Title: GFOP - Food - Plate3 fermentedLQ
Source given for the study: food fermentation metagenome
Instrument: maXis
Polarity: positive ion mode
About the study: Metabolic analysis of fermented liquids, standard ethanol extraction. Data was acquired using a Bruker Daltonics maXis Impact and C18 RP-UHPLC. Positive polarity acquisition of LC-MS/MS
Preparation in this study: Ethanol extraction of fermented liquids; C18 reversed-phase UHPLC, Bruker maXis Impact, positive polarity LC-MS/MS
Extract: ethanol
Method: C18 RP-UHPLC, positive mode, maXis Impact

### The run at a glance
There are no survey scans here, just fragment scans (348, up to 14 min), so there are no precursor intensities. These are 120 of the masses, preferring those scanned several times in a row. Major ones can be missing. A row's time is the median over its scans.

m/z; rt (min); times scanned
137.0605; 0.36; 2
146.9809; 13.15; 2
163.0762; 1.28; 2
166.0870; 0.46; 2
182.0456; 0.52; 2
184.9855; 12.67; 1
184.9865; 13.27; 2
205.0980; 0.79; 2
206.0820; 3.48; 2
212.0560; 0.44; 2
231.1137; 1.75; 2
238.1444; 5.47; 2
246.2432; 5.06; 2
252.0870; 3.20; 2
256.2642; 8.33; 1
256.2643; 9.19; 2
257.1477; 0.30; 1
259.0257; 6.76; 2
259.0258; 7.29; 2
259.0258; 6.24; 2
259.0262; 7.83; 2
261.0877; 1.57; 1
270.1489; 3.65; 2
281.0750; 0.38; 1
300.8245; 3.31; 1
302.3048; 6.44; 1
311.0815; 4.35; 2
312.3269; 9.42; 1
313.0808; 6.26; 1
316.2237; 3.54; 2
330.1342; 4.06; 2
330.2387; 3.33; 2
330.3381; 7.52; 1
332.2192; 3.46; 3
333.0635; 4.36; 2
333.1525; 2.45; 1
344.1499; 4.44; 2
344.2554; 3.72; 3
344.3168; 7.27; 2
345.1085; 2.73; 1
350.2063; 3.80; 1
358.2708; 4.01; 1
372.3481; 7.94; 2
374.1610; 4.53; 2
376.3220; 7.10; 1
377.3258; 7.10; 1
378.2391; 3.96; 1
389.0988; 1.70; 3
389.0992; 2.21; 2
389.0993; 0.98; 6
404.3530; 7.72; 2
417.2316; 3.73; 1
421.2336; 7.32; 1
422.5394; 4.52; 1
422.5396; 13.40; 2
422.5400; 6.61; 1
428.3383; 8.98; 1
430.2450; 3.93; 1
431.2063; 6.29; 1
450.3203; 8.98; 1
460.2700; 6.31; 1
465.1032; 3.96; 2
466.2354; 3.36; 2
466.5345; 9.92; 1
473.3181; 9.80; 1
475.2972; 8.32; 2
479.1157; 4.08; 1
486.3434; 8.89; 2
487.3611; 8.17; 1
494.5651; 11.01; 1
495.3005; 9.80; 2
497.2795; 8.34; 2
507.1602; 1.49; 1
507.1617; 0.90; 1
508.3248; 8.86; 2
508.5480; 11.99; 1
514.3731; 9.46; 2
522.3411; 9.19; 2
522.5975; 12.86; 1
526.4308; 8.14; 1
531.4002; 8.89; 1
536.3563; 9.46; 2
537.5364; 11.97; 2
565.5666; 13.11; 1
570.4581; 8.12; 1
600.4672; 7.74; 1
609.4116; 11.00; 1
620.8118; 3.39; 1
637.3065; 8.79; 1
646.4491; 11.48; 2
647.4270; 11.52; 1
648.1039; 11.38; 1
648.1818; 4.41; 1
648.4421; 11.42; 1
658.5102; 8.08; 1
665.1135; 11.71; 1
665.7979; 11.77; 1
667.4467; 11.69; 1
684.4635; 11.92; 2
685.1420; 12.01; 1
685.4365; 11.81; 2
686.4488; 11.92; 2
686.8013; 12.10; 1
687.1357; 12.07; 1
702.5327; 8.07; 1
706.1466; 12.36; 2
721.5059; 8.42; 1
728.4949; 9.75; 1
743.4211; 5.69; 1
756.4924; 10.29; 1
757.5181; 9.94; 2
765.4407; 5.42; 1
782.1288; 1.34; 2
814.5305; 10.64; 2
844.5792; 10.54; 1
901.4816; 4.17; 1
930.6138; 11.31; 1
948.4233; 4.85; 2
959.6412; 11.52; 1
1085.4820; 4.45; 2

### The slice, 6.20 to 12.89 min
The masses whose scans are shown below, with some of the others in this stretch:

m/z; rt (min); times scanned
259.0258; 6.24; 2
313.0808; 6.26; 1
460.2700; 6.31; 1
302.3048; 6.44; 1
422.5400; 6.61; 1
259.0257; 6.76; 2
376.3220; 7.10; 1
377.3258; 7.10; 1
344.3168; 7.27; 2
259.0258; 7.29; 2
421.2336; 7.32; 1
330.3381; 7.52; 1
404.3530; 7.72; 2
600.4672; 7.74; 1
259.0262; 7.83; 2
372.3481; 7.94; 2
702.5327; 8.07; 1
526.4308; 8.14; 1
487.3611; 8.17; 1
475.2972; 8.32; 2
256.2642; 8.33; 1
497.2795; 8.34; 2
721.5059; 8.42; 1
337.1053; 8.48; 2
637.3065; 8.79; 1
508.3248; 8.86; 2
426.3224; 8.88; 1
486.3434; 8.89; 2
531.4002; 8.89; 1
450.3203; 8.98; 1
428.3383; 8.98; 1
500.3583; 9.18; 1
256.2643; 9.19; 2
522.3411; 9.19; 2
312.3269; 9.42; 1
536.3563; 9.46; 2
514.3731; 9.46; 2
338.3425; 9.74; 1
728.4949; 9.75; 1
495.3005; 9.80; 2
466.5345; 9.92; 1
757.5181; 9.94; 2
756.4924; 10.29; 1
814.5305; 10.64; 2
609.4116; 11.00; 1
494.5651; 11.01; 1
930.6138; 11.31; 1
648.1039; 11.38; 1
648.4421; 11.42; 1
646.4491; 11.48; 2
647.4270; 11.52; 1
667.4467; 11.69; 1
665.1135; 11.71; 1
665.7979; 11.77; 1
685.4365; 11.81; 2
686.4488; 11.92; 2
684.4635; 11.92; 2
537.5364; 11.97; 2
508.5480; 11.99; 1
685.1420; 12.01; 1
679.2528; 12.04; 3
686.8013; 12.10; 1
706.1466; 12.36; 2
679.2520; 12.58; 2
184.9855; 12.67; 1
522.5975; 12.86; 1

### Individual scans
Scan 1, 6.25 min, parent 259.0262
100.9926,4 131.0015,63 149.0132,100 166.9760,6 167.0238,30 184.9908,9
Reads as metal adduct ion.

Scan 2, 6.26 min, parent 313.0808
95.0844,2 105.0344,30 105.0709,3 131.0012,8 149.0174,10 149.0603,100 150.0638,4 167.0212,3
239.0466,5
Ranked ion formulas (unconfirmed): C14H14N2NaO5+, score 0.09.

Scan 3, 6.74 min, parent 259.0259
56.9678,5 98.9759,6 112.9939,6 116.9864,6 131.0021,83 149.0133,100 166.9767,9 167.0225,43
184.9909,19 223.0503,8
Reads as metal adduct ion.

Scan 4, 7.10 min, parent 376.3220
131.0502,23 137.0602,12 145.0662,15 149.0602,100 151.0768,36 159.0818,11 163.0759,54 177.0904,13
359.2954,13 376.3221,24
Ion formula C24H42NO2+; adduct and structure open. Class: Carboxylic acids and derivatives.
Annotated peaks: m/z 376.3221 precursor; m/z 359.2954 C24H39O2+ (loss of NH3); m/z 163.0759 C10H11O2+; m/z 159.0818 C11H11O+; m/z 151.0768 C9H11O2+; m/z 149.0602 C9H9O2+; m/z 145.0662 C10H9O+; m/z 137.0602 C8H9O2+; m/z 131.0502 C9H7O+

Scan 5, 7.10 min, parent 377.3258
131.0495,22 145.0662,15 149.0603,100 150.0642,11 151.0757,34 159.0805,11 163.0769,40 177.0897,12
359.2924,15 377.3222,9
Ion formula C24H42NO2+; adduct and structure open. Class: Carboxylic acids and derivatives. The selected precursor is its M+1 isotope peak.

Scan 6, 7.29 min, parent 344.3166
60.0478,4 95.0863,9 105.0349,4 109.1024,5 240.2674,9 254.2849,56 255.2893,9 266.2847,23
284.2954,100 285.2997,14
Tentatively the lipid Cer 20:0;O2 (C20H41NO3, [M+H]+).
Annotated peaks: m/z 284.2954 C18H38NO+ (loss of C2H4O2); m/z 266.2847 C18H36N+ (loss of C2H6O3); m/z 254.2849 C17H36N+ (loss of C3H6O3); m/z 109.1024 C8H13+; m/z 95.0863 C7H11+

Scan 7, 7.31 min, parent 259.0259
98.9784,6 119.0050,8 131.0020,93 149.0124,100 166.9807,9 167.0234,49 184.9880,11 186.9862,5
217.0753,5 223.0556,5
Reads as metal adduct ion.

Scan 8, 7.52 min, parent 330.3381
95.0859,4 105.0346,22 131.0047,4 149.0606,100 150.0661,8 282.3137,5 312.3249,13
C20H44NO2+; most likely C20H40O2 as [M+NH4]+. No structure assigned.

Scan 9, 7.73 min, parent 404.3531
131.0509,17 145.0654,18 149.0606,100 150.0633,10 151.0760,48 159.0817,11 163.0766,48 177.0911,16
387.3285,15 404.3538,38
Ion formula C26H46NO2+; adduct and structure open. Class: Carboxylic acids and derivatives.
Annotated peaks: m/z 404.3538 precursor; m/z 387.3285 C26H43O2+ (loss of NH3); m/z 177.0911 C11H13O2+; m/z 163.0766 C10H11O2+; m/z 159.0817 C11H11O+; m/z 151.0760 C9H11O2+; m/z 149.0606 C9H9O2+; m/z 145.0654 C10H9O+

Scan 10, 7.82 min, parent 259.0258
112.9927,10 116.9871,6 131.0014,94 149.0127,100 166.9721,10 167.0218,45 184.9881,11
Reads as metal adduct ion.

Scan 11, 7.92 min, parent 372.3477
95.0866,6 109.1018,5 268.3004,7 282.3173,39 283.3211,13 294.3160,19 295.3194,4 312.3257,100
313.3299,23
Losses from the precursor: C2H4O2 to 312.3257. Low-mass fragments fit 109.1018 C8H13+, 95.0866 C7H11+.

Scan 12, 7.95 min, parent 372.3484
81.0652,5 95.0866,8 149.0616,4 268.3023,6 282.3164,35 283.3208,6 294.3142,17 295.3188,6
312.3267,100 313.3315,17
C22H46NO3+; most likely C22H45NO3 as [M+H]+. No structure assigned.
Annotated peaks: m/z 312.3267 C20H42NO+ (loss of C2H4O2); m/z 282.3164 C19H40N+ (loss of C3H6O3); m/z 268.3023 C18H38N+; m/z 95.0866 C7H11+

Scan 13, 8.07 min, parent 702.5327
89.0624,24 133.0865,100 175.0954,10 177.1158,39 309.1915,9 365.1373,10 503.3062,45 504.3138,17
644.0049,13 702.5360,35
Tentative composition C35H76NO12+.
Annotated peaks: m/z 702.5360 precursor; m/z 503.3062 C22H47O12+; m/z 309.1915 C14H29O7+; m/z 177.1158 C11H15NO+•; m/z 133.0865 C6H13O3+

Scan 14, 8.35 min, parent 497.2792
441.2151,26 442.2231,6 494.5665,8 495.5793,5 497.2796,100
Ion formula C28H43NaO4P+; adduct and structure open. This ion alone may not settle the call.

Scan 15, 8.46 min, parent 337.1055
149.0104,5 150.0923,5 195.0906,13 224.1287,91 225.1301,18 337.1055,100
Ion formula C18H18NaO5+; adduct and structure open. This ion alone may not settle the call.

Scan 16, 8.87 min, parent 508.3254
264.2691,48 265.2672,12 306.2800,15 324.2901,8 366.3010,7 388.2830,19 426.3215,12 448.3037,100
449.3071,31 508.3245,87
Tentatively [(2S,3S,4R)-2-acetamido-3,4-diacetyloxyoctadecyl] acetate, CCCCCCCCCCCCCCC(OC(C)=O)C(OC(C)=O)C(COC(C)=O)NC(C)=O or a related isomer (C26H47NO7, [M+Na]+). Class: Carboxylic acids and derivatives.
Ranked candidates for C26H47NO7 [M+Na]+: [(2S,3S,4R)-2-acetamido-3,4-diacetyloxyoctadecyl] acetate, CCCCCCCCCCCCCCC(OC(C)=O)C(OC(C)=O)C(COC(C)=O)NC(C)=O: 0.33; CC(=O)NC(COC(C)=O)C(OC(C)=O)C(CCCCCCCCCCCC(C)C)OC(C)=O (in silico): 0.07; [(2R,3R,6S)-2-acetamido-3,6-diacetyloxyoctadecyl] acetate, CCCCCCCCCCCCC(CCC(OC(C)=O)C(COC(C)=O)NC(C)=O)OC(C)=O: 0.05; none of these: 0.55
Annotated peaks: m/z 508.3245 precursor; m/z 448.3037 C24H43NNaO5+ (loss of C2H4O2); m/z 388.2830 C22H39NNaO3+; m/z 306.2800 C20H36NO+; m/z 264.2691 C18H34N+

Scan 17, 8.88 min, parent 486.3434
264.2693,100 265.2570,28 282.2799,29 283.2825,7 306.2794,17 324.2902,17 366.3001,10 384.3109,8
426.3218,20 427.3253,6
Elutes with scan 16, and together they fit one molecule, C26H47NO7, as [M+Na]+ there and [M+H]+ here. So this ion is probably C26H48NO7+.
Ranked candidates for C26H47NO7 [M+H]+: [(2S,3S,4R)-2-acetamido-3,4-diacetyloxyoctadecyl] acetate, CCCCCCCCCCCCCCC(OC(C)=O)C(OC(C)=O)C(COC(C)=O)NC(C)=O: 0.45; CC(=O)NC(COC(C)=O)C(OC(C)=O)C(CCCCCCCCCCCC(C)C)OC(C)=O (in silico): 0.09; none of these: 0.46
Annotated peaks: m/z 426.3218 C24H44NO5+ (loss of C2H4O2); m/z 384.3109 C22H42NO4+; m/z 366.3001 C22H40NO3+; m/z 324.2902 C20H38NO2+; m/z 306.2794 C20H36NO+; m/z 282.2799 C18H36NO+; m/z 264.2693 C18H34N+

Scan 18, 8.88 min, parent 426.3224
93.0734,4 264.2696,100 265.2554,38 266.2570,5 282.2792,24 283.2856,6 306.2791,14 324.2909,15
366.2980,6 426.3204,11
Tentative composition C24H44NO5+. Class: Carboxylic acids and derivatives.
Ranked candidates: N,O,O-Triacetylsphingosine, CCCCCCCCCCCCCC=CC(OC(C)=O)C(COC(C)=O)NC(C)=O as [M+H]+: 0.12; CC(=O)NC(COC(C)=O)C(O)C(CCCCCCCCCCCC(C)C)OC(C)=O as [M+H-H2O]+: 0.04; none of these: 0.84
Annotated peaks: m/z 426.3204 precursor; m/z 324.2909 C20H38NO2+; m/z 306.2791 C20H36NO+; m/z 282.2792 C18H36NO+; m/z 264.2696 C18H34N+

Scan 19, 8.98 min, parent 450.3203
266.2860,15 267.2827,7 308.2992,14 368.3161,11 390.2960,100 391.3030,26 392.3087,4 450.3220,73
Ion formula C24H45NNaO5+; adduct and structure open. This ion alone may not settle the call.

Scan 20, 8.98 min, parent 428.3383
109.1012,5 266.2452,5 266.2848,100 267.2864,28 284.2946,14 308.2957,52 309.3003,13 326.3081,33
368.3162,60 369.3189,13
C24H46NO5+; most likely C24H45NO5 as [M+H]+. No structure assigned. Class: Carboxylic acids and derivatives.
Ranked candidates for C24H45NO5 [M+H]+: [(2S,3R)-2-acetamido-3-acetyloxyoctadecyl] acetate, CCCCCCCCCCCCCCCC(OC(C)=O)C(COC(C)=O)NC(C)=O: 0.41; [2-acetamido-2-(acetyloxymethyl)heptadecyl] acetate, CCCCCCCCCCCCCCCC(COC(C)=O)(COC(C)=O)NC(C)=O: 0.08; CC(=O)NC(CCC(C)CCCC(C)CCCC(C)C)(COC(C)=O)COC(C)=O: 0.06; none of these: 0.45
Annotated peaks: m/z 368.3162 C22H42NO3+ (loss of C2H4O2); m/z 326.3081 C20H40NO2+; m/z 308.2957 C20H38NO+; m/z 284.2946 C18H38NO+; m/z 266.2848 C18H36N+; m/z 109.1012 C8H13+

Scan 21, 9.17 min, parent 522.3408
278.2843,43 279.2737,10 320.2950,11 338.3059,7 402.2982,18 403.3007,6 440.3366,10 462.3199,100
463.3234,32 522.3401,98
C27H49NNaO7+; most likely C27H49NO7 as [M+Na]+. No structure assigned.
Ranked candidates for C27H49NO7 [M+Na]+: CCCCCCCCCCCCCCCC(OC(C)=O)C(OC(C)=O)C(COC(C)=O)NC(C)=O (in silico): 0.14; CCCCCCCCCCCCCCCC(OC(C)=O)C(COC(C)=O)(COC(C)=O)NC(C)=O (in silico): 0.04; none of these: 0.82
Annotated peaks: m/z 522.3401 precursor; m/z 462.3199 C25H45NNaO5+ (loss of C2H4O2); m/z 402.2982 C23H41NNaO3+

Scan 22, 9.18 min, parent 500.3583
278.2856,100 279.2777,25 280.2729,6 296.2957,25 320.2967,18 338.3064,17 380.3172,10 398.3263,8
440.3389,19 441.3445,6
Comes out with scan 21, and together they fit one molecule, C27H49NO7, as [M+Na]+ there and [M+H]+ here. So this ion is probably C27H50NO7+.
Ranked candidates for C27H49NO7 [M+H]+: CCCCCCCCCCCCCCCC(OC(C)=O)C(OC(C)=O)C(COC(C)=O)NC(C)=O (in silico): 0.15; none of these: 0.85
Annotated peaks: m/z 440.3389 C25H46NO5+ (loss of C2H4O2); m/z 398.3263 C23H44NO4+; m/z 380.3172 C23H42NO3+; m/z 338.3064 C21H40NO2+; m/z 320.2967 C21H38NO+; m/z 296.2957 C19H38NO+; m/z 278.2856 C19H36N+

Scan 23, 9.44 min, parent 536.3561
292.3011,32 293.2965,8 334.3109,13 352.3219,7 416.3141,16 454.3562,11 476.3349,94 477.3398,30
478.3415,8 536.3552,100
C28H51NNaO7+; most likely C28H51NO7 as [M+Na]+. No structure assigned. This ion alone may not settle the call.
Annotated peaks: m/z 536.3552 precursor; m/z 476.3349 C26H47NNaO5+ (loss of C2H4O2); m/z 454.3562 C26H48NO5+ (loss of C2H3NaO2); m/z 416.3141 C24H43NNaO3+; m/z 292.3011 C20H38N+

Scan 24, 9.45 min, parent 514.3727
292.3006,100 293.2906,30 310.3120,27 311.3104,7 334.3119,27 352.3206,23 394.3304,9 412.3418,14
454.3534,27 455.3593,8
Comes out with scan 23, and together they fit one molecule, C28H51NO7, as [M+Na]+ there and [M+H]+ here. That would make the ion C28H52NO7+.
Ranked candidates for C28H51NO7 [M+H]+: CCCCCCCCCCCCCCCCC(OC(C)=O)C(OC(C)=O)C(COC(C)=O)NC(C)=O (in silico): 0.17; none of these: 0.83
Annotated peaks: m/z 454.3534 C26H48NO5+ (loss of C2H4O2); m/z 412.3418 C24H46NO4+; m/z 334.3119 C22H40NO+; m/z 310.3120 C20H40NO+; m/z 292.3006 C20H38N+

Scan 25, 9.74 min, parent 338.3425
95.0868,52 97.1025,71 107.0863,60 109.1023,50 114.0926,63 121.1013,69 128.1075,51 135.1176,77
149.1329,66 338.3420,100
Lipid FA 22:1 amide (C22H43NO, [M+H]+), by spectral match. Compound class: fatty acid amide.
Annotated peaks: m/z 338.3420 precursor; m/z 149.1329 C11H17+; m/z 135.1176 C10H15+; m/z 128.1075 C7H14NO+; m/z 121.1013 C9H13+; m/z 114.0926 C6H12NO+; m/z 109.1023 C8H13+; m/z 107.0863 C8H11+; m/z 97.1025 C7H13+; m/z 95.0868 C7H11+

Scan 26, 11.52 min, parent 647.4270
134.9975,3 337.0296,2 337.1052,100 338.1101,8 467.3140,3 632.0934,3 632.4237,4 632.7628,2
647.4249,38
Ranked ion formulas (unconfirmed): C32H65NaO9P+, score 0.28.

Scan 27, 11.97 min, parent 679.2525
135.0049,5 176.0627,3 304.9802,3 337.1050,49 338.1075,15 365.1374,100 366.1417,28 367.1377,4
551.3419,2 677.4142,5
Ranked ion formulas (unconfirmed): C35H39N2O12+, score 0.08.

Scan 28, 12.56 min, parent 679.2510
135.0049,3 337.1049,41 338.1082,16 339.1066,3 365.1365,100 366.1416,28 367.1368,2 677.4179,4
Ranked ion formulas (unconfirmed): C35H39N2O12+, score 0.11.

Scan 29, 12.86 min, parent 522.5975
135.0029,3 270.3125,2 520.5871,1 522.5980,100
Tentative composition C36H76N+.

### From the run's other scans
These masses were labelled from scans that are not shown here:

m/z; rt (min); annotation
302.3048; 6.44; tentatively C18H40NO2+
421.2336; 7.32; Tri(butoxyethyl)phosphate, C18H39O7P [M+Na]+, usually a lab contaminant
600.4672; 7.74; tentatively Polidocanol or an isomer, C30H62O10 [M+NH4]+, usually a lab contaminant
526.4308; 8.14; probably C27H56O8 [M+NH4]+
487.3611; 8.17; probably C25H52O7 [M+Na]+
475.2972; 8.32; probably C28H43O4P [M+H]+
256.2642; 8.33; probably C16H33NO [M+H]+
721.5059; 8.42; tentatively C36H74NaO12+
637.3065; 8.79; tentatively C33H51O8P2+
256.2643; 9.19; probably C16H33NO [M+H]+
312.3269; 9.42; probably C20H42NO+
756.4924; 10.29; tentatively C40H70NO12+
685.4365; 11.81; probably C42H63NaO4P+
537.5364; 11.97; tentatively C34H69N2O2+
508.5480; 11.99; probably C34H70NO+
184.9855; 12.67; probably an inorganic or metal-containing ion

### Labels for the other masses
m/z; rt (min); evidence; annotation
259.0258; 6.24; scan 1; probably a metal adduct ion
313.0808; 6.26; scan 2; unlabelled
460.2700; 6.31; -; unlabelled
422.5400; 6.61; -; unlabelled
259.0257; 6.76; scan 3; probably a metal adduct ion
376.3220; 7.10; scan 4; C24H42NO2+
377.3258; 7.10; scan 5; perhaps an isotope peak of C24H42NO2+
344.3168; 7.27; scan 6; tentatively Cer 20:0;O2, C20H41NO3 [M+H]+
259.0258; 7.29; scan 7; probably a metal adduct ion
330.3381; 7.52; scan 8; probably C20H40O2 [M+NH4]+
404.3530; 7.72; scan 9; C26H46NO2+
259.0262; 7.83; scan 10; probably a metal adduct ion
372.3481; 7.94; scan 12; probably C22H45NO3 [M+H]+
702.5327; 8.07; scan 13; tentatively C35H76NO12+
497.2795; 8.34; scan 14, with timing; probably [M+Na]+ of the molecule that gives 475.2972 (C28H43O4P)
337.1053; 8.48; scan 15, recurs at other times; probably C18H18NaO5+ (perhaps background, or a peak's tail)
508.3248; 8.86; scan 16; tentatively [(2S,3S,4R)-2-acetamido-3,4-diacetyloxyoctadecyl] acetate or an isomer, C26H47NO7 [M+Na]+
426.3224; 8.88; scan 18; tentatively C24H44NO5+
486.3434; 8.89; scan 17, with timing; probably [M+H]+ of the molecule that gives 508.3248 (C26H47NO7)
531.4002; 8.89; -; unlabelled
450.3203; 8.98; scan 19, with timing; probably [M+Na]+ of the molecule that gives 428.3383 (C24H45NO5)
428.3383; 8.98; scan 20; probably C24H45NO5 [M+H]+
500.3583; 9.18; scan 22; probably C27H49NO7 [M+H]+
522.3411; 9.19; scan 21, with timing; probably [M+Na]+ of the molecule that gives 500.3583 (C27H49NO7)
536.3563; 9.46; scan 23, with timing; probably [M+Na]+ of the molecule that gives 514.3731 (C28H51NO7)
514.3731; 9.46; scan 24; probably C28H51NO7 [M+H]+
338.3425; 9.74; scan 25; putatively FA 22:1 amide, C22H43NO [M+H]+, usually a lab contaminant
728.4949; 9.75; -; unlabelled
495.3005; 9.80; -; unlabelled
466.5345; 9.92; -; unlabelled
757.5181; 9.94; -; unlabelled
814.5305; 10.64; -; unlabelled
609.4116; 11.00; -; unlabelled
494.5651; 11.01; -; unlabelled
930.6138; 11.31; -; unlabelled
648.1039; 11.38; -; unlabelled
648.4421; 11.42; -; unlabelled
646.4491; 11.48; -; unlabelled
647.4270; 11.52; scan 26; unlabelled
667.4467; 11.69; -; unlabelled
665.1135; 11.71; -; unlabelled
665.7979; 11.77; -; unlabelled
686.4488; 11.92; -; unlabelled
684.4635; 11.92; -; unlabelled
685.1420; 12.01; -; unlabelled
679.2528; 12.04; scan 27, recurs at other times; unlabelled (perhaps background, or a peak's tail)
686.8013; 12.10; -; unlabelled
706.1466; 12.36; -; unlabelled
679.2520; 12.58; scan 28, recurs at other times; unlabelled (perhaps background, or a peak's tail)
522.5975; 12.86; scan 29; tentatively C36H76N+

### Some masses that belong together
- At 8.32 min, 2 masses probably come from one molecule, C28H43O4P: 475.2972 [M+H]+ and 497.2795 [M+Na]+.
- At 8.86 min, 2 masses probably come from one molecule, tentatively [(2S,3S,4R)-2-acetamido-3,4-diacetyloxyoctadecyl] acetate or an isomer (C26H47NO7): 508.3248 [M+Na]+ and 486.3434 [M+H]+.
- At 8.98 min, 2 masses probably come from one molecule, C24H45NO5: 428.3383 [M+H]+ and 450.3203 [M+Na]+.
- At 9.18 min, 2 masses probably come from one molecule, C27H49NO7: 500.3583 [M+H]+ and 522.3411 [M+Na]+.
- At 9.46 min, 2 masses probably come from one molecule, C28H51NO7: 514.3731 [M+H]+ and 536.3563 [M+Na]+.